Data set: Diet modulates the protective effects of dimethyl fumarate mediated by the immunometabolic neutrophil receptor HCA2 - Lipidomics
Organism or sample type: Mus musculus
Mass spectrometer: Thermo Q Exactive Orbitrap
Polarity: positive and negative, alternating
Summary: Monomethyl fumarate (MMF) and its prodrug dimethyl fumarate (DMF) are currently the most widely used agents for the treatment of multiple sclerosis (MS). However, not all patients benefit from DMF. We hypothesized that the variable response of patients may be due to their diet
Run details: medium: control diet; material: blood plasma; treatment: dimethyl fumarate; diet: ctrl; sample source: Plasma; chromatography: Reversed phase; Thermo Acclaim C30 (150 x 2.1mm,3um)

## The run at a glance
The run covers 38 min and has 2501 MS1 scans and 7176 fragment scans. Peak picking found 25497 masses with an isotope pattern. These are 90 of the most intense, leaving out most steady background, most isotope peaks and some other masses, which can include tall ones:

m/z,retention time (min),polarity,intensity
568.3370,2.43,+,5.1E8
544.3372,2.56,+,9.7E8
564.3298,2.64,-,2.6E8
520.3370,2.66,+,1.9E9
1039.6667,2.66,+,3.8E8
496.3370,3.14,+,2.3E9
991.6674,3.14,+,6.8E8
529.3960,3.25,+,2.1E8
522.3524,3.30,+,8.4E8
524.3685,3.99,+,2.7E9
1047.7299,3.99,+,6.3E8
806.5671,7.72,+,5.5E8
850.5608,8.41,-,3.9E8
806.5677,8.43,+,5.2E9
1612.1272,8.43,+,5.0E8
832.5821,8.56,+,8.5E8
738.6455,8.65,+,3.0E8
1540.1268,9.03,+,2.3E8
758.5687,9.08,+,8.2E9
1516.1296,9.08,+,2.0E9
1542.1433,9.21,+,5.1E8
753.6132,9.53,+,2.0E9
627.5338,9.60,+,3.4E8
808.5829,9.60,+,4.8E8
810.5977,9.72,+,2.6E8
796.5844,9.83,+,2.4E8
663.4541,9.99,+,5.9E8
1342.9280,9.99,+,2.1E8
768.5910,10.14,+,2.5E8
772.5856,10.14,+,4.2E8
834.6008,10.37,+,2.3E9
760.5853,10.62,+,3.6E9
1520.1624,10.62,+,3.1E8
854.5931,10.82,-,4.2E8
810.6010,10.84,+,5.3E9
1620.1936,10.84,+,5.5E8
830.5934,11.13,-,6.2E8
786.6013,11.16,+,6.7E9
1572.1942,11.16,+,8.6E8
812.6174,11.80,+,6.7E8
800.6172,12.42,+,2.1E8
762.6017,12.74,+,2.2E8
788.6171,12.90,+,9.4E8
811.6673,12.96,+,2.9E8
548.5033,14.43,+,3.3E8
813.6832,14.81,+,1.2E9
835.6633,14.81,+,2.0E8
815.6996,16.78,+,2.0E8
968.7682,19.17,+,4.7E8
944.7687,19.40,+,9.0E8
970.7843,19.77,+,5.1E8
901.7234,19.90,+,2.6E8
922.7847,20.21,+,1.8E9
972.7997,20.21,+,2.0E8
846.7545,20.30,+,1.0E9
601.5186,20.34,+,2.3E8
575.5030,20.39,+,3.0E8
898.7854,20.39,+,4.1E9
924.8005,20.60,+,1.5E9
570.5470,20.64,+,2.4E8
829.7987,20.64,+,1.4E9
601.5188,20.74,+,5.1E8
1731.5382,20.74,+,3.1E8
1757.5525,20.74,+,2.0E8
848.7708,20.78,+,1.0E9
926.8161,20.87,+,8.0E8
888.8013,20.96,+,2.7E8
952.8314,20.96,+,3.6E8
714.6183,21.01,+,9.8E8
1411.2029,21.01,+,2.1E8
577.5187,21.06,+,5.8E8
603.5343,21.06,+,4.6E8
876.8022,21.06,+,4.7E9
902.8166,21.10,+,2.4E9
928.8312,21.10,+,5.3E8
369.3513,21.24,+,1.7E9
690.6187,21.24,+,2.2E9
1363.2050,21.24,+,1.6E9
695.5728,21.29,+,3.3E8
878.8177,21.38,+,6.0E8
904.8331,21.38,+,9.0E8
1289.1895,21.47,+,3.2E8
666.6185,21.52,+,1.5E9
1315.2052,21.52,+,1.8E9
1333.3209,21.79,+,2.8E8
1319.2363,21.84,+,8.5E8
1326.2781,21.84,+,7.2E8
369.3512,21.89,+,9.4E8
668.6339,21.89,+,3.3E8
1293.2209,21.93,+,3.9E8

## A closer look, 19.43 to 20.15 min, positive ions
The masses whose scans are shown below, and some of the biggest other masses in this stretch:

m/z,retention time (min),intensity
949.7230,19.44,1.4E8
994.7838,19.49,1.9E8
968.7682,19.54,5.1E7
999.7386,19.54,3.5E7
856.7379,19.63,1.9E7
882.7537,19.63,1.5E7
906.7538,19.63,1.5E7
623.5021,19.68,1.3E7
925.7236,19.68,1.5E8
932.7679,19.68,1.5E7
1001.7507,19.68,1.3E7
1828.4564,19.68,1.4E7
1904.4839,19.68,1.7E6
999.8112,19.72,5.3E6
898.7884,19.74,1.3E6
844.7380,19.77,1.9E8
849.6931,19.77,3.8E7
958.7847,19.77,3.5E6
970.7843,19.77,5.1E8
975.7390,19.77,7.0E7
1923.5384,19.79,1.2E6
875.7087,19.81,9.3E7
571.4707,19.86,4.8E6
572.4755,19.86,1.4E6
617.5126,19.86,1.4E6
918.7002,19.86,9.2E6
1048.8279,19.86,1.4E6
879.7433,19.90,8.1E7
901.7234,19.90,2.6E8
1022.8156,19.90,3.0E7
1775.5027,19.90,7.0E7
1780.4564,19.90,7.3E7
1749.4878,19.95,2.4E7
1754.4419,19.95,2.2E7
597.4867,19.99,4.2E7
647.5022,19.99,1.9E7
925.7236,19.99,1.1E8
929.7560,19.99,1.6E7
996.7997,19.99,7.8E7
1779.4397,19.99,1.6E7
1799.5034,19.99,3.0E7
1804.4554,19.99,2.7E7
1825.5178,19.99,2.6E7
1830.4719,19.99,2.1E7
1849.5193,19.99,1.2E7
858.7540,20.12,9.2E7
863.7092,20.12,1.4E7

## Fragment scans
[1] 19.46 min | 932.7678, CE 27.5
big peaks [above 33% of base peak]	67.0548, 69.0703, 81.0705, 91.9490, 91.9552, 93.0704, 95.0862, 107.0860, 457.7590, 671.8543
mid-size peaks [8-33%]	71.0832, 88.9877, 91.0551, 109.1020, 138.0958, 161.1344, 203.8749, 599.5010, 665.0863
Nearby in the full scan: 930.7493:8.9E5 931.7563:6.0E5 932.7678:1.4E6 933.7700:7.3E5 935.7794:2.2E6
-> Best ion formula, uncertain: C60H102NO6+.
Assigned peaks: 67.0548 = C5H7+ | 69.0703 = C5H9+ | 81.0705 = C6H9+ | 88.9877 = C2HO4+ | 91.0551 = C7H7+ | 93.0704 = C7H9+ | 95.0862 = C7H11+ | 107.0860 = C8H11+ | 109.1020 = C8H13+ | 599.5010 = C39H67O4+

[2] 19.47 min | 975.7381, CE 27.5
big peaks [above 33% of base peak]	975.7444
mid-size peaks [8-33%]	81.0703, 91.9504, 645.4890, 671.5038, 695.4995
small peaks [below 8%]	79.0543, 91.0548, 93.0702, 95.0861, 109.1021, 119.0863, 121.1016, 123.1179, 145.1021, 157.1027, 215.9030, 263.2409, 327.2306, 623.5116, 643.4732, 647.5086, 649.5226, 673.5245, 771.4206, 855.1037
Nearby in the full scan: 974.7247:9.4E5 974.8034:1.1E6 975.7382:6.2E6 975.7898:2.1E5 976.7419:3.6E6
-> Best ion formula, uncertain: C63H100NaO6+.
Assigned peaks: 79.0543 = C6H7+ | 81.0703 = C6H9+ | 91.0548 = C7H7+ | 93.0702 = C7H9+ | 95.0861 = C7H11+ | 109.1021 = C8H13+ | 119.0863 = C9H11+ | 121.1016 = C9H13+ | 123.1179 = C9H15+ | 145.1021 = C11H13+ | 157.1027 = C12H13+ | 647.5086 = C43H67O4+ | 695.4995 = C45H68NaO4+ | 975.7444 = precursor

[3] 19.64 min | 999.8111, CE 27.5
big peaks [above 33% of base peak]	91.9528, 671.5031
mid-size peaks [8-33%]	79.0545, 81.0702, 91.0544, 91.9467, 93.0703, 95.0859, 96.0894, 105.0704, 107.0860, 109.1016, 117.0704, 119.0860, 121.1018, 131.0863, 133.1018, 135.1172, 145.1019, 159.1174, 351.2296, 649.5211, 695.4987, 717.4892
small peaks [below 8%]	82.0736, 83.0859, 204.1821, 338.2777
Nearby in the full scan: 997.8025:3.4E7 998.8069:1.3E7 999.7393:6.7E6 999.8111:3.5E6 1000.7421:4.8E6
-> Best ion formula, uncertain: C64H107N2O6+. Another ion of the same compound would help confirm this. Estimated probability 0.78. The spectrum may be mixed.
Assigned peaks: 79.0545 = C6H7+ | 81.0702 = C6H9+ | 83.0859 = C6H11+ | 91.0544 = C7H7+ | 93.0703 = C7H9+ | 95.0859 = C7H11+ | 105.0704 = C8H9+ | 107.0860 = C8H11+ | 109.1016 = C8H13+ | 117.0704 = C9H9+ | 119.0860 = C9H11+ | 121.1018 = C9H13+ | 131.0863 = C10H11+ | 133.1018 = C10H13+ | 135.1172 = C10H15+ | 145.1019 = C11H13+ | 159.1174 = C12H15+ | 351.2296 = C19H31N2O4+ | 695.4987 = C42H67N2O6+ | 717.4892 = C44H65N2O6+

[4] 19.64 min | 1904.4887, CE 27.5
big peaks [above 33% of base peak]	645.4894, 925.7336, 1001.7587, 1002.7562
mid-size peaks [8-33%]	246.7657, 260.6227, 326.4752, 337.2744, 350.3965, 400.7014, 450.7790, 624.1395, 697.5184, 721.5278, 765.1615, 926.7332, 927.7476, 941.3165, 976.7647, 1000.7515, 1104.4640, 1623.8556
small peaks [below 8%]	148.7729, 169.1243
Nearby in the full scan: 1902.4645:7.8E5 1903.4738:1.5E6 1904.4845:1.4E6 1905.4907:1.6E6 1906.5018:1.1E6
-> Best ion formula, uncertain: C124H200NaO12+. Another ion of the same compound would help confirm this. Much of the strong signal is not assigned to this ion.

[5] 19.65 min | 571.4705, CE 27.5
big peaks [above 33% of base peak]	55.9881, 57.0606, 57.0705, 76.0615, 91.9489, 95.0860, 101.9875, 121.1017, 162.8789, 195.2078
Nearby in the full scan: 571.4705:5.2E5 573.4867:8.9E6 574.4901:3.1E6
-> Ion formula C35H64NaO4+; adduct and structure open. Another ion of the same compound would help confirm this. Much of the strong signal is not assigned to this ion.

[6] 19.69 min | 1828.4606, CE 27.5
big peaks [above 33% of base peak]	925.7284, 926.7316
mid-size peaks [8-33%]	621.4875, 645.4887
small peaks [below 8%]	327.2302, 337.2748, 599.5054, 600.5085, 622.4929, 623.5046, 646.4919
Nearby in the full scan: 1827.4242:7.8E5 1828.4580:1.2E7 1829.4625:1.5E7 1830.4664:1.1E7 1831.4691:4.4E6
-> Best ion formula, uncertain: C118H196NaO12+. Another ion of the same compound would help confirm this. Much of the strong signal is not assigned to this ion.

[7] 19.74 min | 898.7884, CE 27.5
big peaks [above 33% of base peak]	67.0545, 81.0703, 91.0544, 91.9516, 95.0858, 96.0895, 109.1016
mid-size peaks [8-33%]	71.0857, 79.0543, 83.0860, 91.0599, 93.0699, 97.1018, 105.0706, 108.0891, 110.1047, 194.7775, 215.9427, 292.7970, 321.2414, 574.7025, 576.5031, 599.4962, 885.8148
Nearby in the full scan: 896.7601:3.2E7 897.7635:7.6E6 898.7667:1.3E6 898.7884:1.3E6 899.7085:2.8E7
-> Ion formula C57H104NO6+; adduct and structure open. A better scan would help confirm this. Estimated probability 0.98.
Assigned peaks: 67.0545 = C5H7+ | 71.0857 = C5H11+ | 79.0543 = C6H7+ | 81.0703 = C6H9+ | 83.0860 = C6H11+ | 91.0544 = C7H7+ | 93.0699 = C7H9+ | 95.0858 = C7H11+ | 97.1018 = C7H13+ | 105.0706 = C8H9+ | 109.1016 = C8H13+ | 321.2414 = C20H33O3+ | 576.5031 = C36H66NO4+

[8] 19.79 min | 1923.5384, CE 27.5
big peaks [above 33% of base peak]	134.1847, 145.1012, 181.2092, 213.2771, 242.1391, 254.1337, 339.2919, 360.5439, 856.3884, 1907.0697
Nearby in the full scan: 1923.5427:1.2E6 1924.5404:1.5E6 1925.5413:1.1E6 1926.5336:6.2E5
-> Best ion formula, uncertain: C126H204NO12+. Another ion of the same compound would help confirm this. Much of the strong signal is not assigned to this ion.

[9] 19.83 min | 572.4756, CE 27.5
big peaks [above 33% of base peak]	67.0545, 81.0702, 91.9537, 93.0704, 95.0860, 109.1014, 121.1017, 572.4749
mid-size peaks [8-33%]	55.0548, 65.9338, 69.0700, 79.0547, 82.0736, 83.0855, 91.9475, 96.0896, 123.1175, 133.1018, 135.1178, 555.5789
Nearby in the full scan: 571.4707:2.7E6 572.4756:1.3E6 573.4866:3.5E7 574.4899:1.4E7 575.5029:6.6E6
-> Small ions: 135.1178 C10H15+, 133.1018 C10H13+, 123.1175 C9H15+, 121.1017 C9H13+, 109.1014 C8H13+, 95.0860 C7H11+, 93.0704 C7H9+, 83.0855 C6H11+, 81.0702 C6H9+, 79.0547 C6H7+, 69.0700 C5H9+, 67.0545 C5H7+, 55.0548 C4H7+.

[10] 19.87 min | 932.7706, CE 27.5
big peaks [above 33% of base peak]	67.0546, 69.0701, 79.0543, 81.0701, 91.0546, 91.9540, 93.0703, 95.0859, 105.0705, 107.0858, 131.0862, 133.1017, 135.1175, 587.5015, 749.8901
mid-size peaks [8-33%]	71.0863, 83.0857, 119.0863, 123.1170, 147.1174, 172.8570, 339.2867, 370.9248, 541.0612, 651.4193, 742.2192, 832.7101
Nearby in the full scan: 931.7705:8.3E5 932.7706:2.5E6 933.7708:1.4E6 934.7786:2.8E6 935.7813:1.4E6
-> Likely formula C60H98O6 ([M+NH4]+, ion C60H102NO6+). Estimated probability 0.87. Likely class: Glycerolipids.
Assigned peaks: 67.0546 = C5H7+ | 69.0701 = C5H9+ | 71.0863 = C5H11+ | 79.0543 = C6H7+ | 81.0701 = C6H9+ | 83.0857 = C6H11+ | 91.0546 = C7H7+ | 93.0703 = C7H9+ | 95.0859 = C7H11+ | 105.0705 = C8H9+ | 107.0858 = C8H11+ | 119.0863 = C9H11+ | 123.1170 = C9H15+ | 131.0862 = C10H11+ | 133.1017 = C10H13+ | 135.1175 = C10H15+ | 147.1174 = C11H15+ | 587.5015 = C38H67O4+

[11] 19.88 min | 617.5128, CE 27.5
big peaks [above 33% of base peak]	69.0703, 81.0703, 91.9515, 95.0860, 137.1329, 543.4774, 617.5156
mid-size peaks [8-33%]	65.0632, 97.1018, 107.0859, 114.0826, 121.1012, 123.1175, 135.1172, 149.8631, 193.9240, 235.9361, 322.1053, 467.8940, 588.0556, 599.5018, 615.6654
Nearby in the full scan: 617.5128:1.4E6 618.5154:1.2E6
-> Best ion formula, uncertain: C39H69O5+. Estimated probability 0.70.
Assigned peaks: 69.0703 = C5H9+ | 81.0703 = C6H9+ | 95.0860 = C7H11+ | 97.1018 = C7H13+ | 107.0859 = C8H11+ | 121.1012 = C9H13+ | 123.1175 = C9H15+ | 135.1172 = C10H15+ | 137.1329 = C10H17+ | 543.4774 = C36H63O3+ | 599.5018 = C39H67O4+ | 617.5156 = precursor

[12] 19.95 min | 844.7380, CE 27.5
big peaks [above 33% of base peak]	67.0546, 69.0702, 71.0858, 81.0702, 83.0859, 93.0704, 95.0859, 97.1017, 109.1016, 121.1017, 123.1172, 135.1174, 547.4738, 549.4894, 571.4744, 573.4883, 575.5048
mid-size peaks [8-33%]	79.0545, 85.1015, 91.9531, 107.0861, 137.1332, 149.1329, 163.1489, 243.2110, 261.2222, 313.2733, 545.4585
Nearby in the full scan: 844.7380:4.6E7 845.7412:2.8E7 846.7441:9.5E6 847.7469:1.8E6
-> [M+NH4]+ of TG 50:4, C53H94O6 (rule-based lipid annotation).
Assigned peaks: 67.0546 = C5H7+ | 69.0702 = C5H9+ | 71.0858 = C5H11+ | 79.0545 = C6H7+ | 81.0702 = C6H9+ | 83.0859 = C6H11+ | 85.1015 = C6H13+ | 93.0704 = C7H9+ | 95.0859 = C7H11+ | 97.1017 = C7H13+ | 107.0861 = C8H11+ | 109.1016 = C8H13+ | 121.1017 = C9H13+ | 123.1172 = C9H15+ | 135.1174 = C10H15+ | 137.1332 = C10H17+ | 149.1329 = C11H17+ | 163.1489 = C12H19+ | 243.2110 = C18H27+ | 261.2222 = C18H29O+ | 313.2733 = C19H37O3+ | 545.4585 = C35H61O4+ | 547.4738 = C35H63O4+ | 549.4894 = C35H65O4+ | 571.4744 = C37H63O4+ | 573.4883 = C37H65O4+ | 575.5048 = C37H67O4+

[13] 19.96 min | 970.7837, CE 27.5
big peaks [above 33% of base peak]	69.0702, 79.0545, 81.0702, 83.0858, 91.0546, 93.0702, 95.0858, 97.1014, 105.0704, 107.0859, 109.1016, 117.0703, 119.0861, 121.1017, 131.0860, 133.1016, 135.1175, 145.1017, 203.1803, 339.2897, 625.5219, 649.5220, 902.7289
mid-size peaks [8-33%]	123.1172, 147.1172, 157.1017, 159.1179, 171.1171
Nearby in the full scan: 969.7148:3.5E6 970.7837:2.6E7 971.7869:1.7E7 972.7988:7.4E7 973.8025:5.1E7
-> Ion formula C63H104NO6+; adduct and structure open. Estimated probability 1.00.
Assigned peaks: 69.0702 = C5H9+ | 79.0545 = C6H7+ | 81.0702 = C6H9+ | 83.0858 = C6H11+ | 91.0546 = C7H7+ | 93.0702 = C7H9+ | 95.0858 = C7H11+ | 97.1014 = C7H13+ | 105.0704 = C8H9+ | 107.0859 = C8H11+ | 109.1016 = C8H13+ | 117.0703 = C9H9+ | 119.0861 = C9H11+ | 121.1017 = C9H13+ | 123.1172 = C9H15+ | 131.0860 = C10H11+ | 133.1016 = C10H13+ | 135.1175 = C10H15+ | 145.1017 = C11H13+ | 147.1172 = C11H15+ | 157.1017 = C12H13+ | 159.1179 = C12H15+ | 171.1171 = C13H15+ | 203.1803 = C15H23+ | 339.2897 = C21H39O3+ | 625.5219 = C41H69O4+ | 649.5220 = C43H69O4+ | 902.7289 = C58H96NO6+

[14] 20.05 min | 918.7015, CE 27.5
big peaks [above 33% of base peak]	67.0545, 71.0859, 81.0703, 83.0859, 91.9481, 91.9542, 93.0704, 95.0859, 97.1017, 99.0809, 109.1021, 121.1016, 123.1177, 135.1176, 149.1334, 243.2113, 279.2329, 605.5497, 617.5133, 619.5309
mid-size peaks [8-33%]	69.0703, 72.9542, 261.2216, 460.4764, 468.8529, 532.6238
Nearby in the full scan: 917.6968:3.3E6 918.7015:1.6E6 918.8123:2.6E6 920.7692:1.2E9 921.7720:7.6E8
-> Small ions: 149.1334 C11H17+, 135.1176 C10H15+, 123.1177 C9H15+, 121.1016 C9H13+, 109.1021 C8H13+, 97.1017 C7H13+, 95.0859 C7H11+, 93.0704 C7H9+, 83.0859 C6H11+, 81.0703 C6H9+, 71.0859 C5H11+, 69.0703 C5H9+, 67.0545 C5H7+. The spectrum may be mixed.

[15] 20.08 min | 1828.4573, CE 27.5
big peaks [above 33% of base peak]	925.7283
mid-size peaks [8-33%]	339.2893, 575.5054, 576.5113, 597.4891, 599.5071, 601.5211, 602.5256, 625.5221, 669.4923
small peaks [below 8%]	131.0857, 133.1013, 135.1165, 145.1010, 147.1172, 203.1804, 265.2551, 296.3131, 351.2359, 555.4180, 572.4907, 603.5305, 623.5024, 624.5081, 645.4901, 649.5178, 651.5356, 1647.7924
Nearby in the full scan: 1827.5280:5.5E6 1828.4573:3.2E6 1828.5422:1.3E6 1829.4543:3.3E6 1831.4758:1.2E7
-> Best ion formula, uncertain: C118H196NaO12+. Another ion of the same compound would help confirm this. Much of the strong signal is not assigned to this ion.

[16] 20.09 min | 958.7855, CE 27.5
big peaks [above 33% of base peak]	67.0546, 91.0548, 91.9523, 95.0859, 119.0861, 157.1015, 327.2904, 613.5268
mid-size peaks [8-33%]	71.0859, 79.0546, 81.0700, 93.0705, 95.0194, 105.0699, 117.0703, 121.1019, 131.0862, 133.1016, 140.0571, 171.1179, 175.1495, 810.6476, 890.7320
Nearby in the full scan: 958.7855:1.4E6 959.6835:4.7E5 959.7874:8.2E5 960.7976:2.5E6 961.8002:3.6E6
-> Best ion formula, uncertain: C62H104NO6+. Estimated probability 0.71.
Assigned peaks: 67.0546 = C5H7+ | 71.0859 = C5H11+ | 79.0546 = C6H7+ | 81.0700 = C6H9+ | 91.0548 = C7H7+ | 93.0705 = C7H9+ | 95.0859 = C7H11+ | 105.0699 = C8H9+ | 117.0703 = C9H9+ | 119.0861 = C9H11+ | 121.1019 = C9H13+ | 131.0862 = C10H11+ | 133.1016 = C10H13+ | 157.1015 = C12H13+ | 171.1179 = C13H15+ | 175.1495 = C13H19+ | 327.2904 = C20H39O3+ | 890.7320 = C57H96NO6+

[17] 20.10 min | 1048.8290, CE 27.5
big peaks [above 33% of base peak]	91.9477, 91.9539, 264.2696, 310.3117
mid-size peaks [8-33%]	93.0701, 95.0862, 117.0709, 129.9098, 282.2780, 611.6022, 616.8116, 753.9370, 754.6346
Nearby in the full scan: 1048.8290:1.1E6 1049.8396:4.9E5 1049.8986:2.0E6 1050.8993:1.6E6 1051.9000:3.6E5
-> Ion formula C69H110NO6+; adduct and structure open. Estimated probability 0.96. Likely class: Glycerolipids. A better scan would help confirm this.
Assigned peaks: 93.0701 = C7H9+ | 95.0862 = C7H11+ | 117.0709 = C9H9+ | 264.2696 = C18H34N+ | 282.2780 = C18H36NO+ | 310.3117 = C20H40NO+

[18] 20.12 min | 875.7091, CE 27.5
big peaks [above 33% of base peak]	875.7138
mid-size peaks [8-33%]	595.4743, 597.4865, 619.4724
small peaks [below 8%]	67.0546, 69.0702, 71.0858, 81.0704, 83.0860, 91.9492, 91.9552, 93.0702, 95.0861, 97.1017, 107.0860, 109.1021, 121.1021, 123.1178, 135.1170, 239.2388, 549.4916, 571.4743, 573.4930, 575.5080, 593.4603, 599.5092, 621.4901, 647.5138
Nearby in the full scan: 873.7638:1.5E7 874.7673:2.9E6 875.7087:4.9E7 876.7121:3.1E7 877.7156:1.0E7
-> Best ion formula, uncertain: C55H96NaO6+.
Assigned peaks: 67.0546 = C5H7+ | 69.0702 = C5H9+ | 71.0858 = C5H11+ | 81.0704 = C6H9+ | 83.0860 = C6H11+ | 93.0702 = C7H9+ | 95.0861 = C7H11+ | 97.1017 = C7H13+ | 107.0860 = C8H11+ | 109.1021 = C8H13+ | 121.1021 = C9H13+ | 123.1178 = C9H15+ | 135.1170 = C10H15+ | 239.2388 = C16H31O+ | 573.4930 = C37H65O4+ | 575.5080 = C37H67O4+ | 599.5092 = C39H67O4+ | 619.4724 = C39H64NaO4+ | 875.7138 = precursor

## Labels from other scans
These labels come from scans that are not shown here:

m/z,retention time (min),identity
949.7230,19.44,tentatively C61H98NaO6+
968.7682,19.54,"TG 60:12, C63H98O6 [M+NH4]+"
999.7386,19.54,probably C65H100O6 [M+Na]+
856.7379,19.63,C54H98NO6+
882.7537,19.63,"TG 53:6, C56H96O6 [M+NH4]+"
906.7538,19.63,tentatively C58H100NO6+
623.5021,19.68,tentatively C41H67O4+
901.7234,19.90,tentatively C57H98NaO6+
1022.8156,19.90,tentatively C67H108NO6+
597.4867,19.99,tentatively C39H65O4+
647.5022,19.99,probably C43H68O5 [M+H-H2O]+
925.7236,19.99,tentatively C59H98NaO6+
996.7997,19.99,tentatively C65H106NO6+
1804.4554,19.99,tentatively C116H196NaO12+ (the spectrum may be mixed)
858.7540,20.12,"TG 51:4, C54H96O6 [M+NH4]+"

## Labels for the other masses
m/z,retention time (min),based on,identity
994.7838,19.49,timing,probably [M+NH4]+ of the molecule that gives 999.7386 (C65H100O6)
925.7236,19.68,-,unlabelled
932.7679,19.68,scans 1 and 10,probably C60H98O6 [M+NH4]+
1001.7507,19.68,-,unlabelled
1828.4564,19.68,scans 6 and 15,tentatively C118H196NaO12+ (the spectrum may be mixed)
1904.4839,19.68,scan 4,tentatively C124H200NaO12+ (the spectrum may be mixed)
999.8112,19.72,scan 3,tentatively C64H107N2O6+ (the spectrum may be mixed)
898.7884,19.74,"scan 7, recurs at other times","probably C57H104NO6+ (perhaps background, or a peak's tail)"
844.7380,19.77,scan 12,"TG 50:4, C53H94O6 [M+NH4]+"
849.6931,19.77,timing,probably [M+Na]+ of the molecule that gives 844.7380 (TG 50:4)
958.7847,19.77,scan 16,tentatively C62H104NO6+
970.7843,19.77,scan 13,C63H104NO6+
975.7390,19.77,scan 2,tentatively C63H100NaO6+
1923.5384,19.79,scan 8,tentatively C126H204NO12+ (the spectrum may be mixed)
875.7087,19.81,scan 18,tentatively C55H96NaO6+
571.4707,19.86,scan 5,probably C35H64NaO4+ (the spectrum may be mixed)
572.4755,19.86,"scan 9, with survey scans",probably an isotope peak of 571.4707
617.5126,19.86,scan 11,tentatively C39H69O5+
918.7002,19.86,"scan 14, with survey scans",probably an isotope peak of 917.6959
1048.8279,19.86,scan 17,probably C69H110NO6+
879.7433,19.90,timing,probably [M+H]+ of the molecule that gives 901.7234 (tentatively C57H98O6)
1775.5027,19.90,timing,probably [2M+NH4]+ of the molecule that gives 901.7234 (tentatively C57H98O6)
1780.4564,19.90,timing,probably [2M+Na]+ of the molecule that gives 901.7234 (tentatively C57H98O6)
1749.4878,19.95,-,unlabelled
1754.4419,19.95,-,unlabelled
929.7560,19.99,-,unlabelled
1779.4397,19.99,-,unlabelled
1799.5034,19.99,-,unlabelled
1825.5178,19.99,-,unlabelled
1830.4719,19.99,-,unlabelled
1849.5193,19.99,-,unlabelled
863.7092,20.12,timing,probably [M+Na]+ of the molecule that gives 858.7540 (TG 51:4)

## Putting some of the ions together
- At 19.54 min, 2 masses probably come from one molecule, C65H100O6: 999.7386 [M+Na]+ and 994.7838 [M+NH4]+.
- At 19.77 min, 2 masses probably come from one molecule, TG 50:4 (C53H94O6): 844.7380 [M+NH4]+ and 849.6931 [M+Na]+.
- At 19.90 min, 4 masses probably come from one molecule, C57H98O6: 901.7234 [M+Na]+, 879.7433 [M+H]+, 1780.4564 [2M+Na]+ and 1775.5027 [2M+NH4]+.
- At 20.12 min, 2 masses probably come from one molecule, TG 51:4 (C54H96O6): 858.7540 [M+NH4]+ and 863.7092 [M+Na]+.